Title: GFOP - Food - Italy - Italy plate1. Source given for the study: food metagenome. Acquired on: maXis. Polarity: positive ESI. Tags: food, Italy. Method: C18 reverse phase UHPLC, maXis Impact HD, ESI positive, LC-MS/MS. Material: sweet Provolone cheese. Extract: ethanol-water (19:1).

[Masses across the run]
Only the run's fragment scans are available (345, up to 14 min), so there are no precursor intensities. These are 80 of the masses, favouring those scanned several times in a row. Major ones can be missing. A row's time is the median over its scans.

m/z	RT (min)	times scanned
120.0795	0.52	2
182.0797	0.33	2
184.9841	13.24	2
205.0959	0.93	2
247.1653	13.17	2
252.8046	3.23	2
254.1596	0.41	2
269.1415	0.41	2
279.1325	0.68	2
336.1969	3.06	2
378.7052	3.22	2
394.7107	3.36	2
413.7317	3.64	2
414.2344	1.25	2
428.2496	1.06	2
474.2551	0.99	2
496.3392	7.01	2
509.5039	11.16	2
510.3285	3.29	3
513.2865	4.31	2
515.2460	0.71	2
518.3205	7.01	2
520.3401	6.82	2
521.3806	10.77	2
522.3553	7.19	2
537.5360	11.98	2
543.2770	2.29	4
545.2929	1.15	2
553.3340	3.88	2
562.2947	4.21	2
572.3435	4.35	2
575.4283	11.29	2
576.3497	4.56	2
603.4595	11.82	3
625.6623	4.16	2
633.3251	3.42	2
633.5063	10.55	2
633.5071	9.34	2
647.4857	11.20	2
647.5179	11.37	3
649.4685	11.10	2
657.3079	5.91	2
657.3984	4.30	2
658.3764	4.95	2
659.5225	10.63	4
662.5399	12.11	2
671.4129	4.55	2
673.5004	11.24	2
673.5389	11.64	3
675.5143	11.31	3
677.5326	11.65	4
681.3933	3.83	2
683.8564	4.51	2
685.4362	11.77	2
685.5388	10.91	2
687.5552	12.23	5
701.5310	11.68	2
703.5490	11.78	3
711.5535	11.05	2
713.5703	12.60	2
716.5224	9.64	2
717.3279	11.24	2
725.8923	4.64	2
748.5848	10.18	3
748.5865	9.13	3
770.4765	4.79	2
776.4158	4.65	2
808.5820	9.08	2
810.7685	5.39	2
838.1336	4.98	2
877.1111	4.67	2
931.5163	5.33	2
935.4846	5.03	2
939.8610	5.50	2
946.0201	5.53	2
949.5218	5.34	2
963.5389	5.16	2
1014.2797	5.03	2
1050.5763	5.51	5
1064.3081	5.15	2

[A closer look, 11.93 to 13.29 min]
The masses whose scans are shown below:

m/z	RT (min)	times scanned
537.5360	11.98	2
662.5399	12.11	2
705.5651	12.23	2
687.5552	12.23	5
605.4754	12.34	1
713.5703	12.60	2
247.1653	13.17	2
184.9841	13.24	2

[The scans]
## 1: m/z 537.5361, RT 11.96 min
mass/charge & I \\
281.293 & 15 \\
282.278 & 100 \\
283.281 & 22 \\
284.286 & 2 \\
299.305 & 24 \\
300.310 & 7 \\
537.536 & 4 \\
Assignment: [M+H]+ of C34H68N2O2; a weak lead is N-[2-(hexadecanoylamino)ethyl]hexadecanamide, CCCCCCCCCCCCCCCC(=O)NCCNC(=O)CCCCCCCCCCCCCCC or something close to it. (p = 0.68). Likely class: Fatty Acyls.
Peak assignments: m/z 537.536 precursor | m/z 299.305 C18H39N2O+ | m/z 282.278 C18H36NO+ | m/z 281.293 C18H37N2+

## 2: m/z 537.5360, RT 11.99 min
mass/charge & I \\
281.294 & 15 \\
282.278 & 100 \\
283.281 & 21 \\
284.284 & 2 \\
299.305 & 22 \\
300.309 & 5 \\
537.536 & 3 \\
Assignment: [M+H]+ of C34H68N2O2; a weak lead is N-[2-(hexadecanoylamino)ethyl]hexadecanamide, CCCCCCCCCCCCCCCC(=O)NCCNC(=O)CCCCCCCCCCCCCCC or something close to it. (p = 0.68). Likely class: Fatty Acyls.
Peak assignments: m/z 537.536 precursor | m/z 299.305 C18H39N2O+ | m/z 282.278 C18H36NO+ | m/z 281.294 C18H37N2+

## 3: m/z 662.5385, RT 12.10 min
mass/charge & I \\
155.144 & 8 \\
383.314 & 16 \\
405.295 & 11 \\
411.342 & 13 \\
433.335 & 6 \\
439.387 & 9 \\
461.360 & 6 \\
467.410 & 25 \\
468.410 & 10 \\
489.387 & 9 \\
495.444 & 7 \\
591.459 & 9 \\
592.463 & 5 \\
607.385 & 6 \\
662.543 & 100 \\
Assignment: Ranked ion formulas (unconfirmed): C40H72NO6+ 0.14.

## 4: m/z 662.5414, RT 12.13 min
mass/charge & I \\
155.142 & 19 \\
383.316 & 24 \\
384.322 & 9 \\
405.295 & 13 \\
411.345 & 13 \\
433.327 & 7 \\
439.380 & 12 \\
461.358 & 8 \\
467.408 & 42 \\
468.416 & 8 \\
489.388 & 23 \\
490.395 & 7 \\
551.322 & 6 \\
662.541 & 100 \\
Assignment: Ranked ion formulas (unconfirmed): C40H72NO6+ 0.10.

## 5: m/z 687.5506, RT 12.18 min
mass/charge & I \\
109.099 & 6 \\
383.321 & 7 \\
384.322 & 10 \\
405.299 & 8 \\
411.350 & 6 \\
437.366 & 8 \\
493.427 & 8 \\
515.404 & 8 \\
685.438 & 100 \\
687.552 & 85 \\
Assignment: The ion is C41H76NaO6+. This scan alone may not settle the call.

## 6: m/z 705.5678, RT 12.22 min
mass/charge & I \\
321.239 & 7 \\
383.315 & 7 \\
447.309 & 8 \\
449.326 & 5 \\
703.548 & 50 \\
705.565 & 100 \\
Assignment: Best ion formula, uncertain: C41H78NaO7+. Another ion of the same compound would help confirm this.

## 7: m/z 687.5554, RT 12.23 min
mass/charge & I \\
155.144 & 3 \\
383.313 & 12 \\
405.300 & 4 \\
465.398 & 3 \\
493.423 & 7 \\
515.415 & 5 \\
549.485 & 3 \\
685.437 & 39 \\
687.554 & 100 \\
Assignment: The ion is C41H76NaO6+.

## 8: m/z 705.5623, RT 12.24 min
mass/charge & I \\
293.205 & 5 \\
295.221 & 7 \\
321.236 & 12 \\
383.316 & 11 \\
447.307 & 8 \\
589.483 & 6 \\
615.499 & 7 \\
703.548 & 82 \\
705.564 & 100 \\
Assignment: Best ion formula, uncertain: C41H78NaO7+. This scan alone may not settle the call.

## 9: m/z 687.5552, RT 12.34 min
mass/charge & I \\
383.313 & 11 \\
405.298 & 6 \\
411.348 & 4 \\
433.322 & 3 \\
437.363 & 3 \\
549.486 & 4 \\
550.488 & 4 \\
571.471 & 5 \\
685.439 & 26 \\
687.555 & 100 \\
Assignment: Best ion formula, uncertain: C41H76NaO6+. This scan alone may not settle the call.

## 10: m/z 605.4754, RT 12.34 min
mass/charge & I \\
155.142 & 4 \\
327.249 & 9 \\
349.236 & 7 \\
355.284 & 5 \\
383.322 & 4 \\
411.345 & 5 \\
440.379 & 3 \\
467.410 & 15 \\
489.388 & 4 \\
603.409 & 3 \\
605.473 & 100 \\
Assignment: C35H66NaO6+; most likely C35H66O6 as [M+Na]+. No structure assigned. (p = 0.85). Likely class: Glycerolipids.
Peak assignments: m/z 605.473 precursor | m/z 489.388 C29H54NaO4+ | m/z 467.410 C29H55O4+ | m/z 411.345 C25H47O4+ | m/z 383.322 C25H44NaO+ | m/z 355.284 C21H39O4+ | m/z 155.142 C10H19O+

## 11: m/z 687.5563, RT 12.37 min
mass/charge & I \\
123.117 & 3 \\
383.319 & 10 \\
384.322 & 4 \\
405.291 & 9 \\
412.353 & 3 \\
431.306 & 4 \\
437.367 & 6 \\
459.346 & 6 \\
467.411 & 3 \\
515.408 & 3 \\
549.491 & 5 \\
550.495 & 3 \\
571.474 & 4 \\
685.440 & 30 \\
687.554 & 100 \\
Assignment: Best ion formula, uncertain: C41H76NaO6+. This scan alone may not settle the call.

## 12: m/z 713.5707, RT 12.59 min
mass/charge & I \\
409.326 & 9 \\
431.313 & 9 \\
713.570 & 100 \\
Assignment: C43H78NaO6+; most likely C43H78O6 as [M+Na]+. No structure assigned. (p = 0.92) Likely class: Glycerolipids. This scan alone may not settle the call.

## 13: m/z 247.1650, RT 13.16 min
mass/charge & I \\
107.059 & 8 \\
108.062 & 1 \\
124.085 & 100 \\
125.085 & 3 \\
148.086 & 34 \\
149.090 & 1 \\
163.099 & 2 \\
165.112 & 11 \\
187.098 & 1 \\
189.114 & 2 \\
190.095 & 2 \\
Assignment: Best ion formula, uncertain: C12H19N6+. (p = 0.74).
Peak assignments: m/z 165.112 C8H13N4+ | m/z 148.086 C8H10N3+ | m/z 124.085 C6H10N3+ | m/z 107.059 C6H7N2+

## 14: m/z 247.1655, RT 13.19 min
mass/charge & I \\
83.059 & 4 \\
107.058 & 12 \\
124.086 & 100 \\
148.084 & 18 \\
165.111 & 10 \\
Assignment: Best ion formula, uncertain: C12H19N6+. (p = 0.74).
Peak assignments: m/z 165.111 C8H13N4+ | m/z 124.086 C6H10N3+ | m/z 107.058 C6H7N2+ | m/z 83.059 C4H7N2+

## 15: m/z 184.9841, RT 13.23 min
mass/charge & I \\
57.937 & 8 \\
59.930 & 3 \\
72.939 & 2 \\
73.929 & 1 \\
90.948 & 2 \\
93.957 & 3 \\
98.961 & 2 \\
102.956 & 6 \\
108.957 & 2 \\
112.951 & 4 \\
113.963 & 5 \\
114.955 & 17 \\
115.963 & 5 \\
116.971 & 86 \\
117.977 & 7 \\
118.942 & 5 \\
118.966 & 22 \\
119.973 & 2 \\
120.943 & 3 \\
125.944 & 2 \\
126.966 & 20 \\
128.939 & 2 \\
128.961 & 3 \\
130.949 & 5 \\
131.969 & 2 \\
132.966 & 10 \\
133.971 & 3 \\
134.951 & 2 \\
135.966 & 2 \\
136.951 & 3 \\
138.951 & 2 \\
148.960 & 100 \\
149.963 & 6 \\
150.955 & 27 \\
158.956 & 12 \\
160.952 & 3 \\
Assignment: Reads as inorganic or metal-containing ion. (p = 0.80)

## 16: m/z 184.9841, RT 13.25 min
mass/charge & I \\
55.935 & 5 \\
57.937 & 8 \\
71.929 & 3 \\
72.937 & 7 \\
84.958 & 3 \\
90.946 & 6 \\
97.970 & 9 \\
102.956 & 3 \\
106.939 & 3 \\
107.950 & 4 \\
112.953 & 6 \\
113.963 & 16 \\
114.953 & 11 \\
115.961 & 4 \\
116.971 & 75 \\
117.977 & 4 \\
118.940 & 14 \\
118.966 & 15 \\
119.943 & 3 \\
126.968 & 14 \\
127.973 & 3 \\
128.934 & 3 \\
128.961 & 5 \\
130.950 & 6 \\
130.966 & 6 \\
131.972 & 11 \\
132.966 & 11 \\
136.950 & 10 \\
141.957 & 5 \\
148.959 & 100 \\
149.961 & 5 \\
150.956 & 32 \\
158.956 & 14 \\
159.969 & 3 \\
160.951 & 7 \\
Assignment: Reads as inorganic or metal-containing ion. (p = 0.80)

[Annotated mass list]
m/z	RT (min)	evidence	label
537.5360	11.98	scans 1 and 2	tentatively N-[2-(hexadecanoylamino)ethyl]hexadecanamide or an isomer, C34H68N2O2 [M+H]+, usually a lab contaminant
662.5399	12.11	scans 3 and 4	unlabelled
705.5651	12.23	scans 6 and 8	tentatively C41H78NaO7+
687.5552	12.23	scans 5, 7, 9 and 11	probably C41H76NaO6+
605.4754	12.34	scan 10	probably C35H66O6 [M+Na]+
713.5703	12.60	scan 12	probably C43H78O6 [M+Na]+
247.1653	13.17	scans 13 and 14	tentatively C12H19N6+
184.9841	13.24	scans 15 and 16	probably an inorganic or metal-containing ion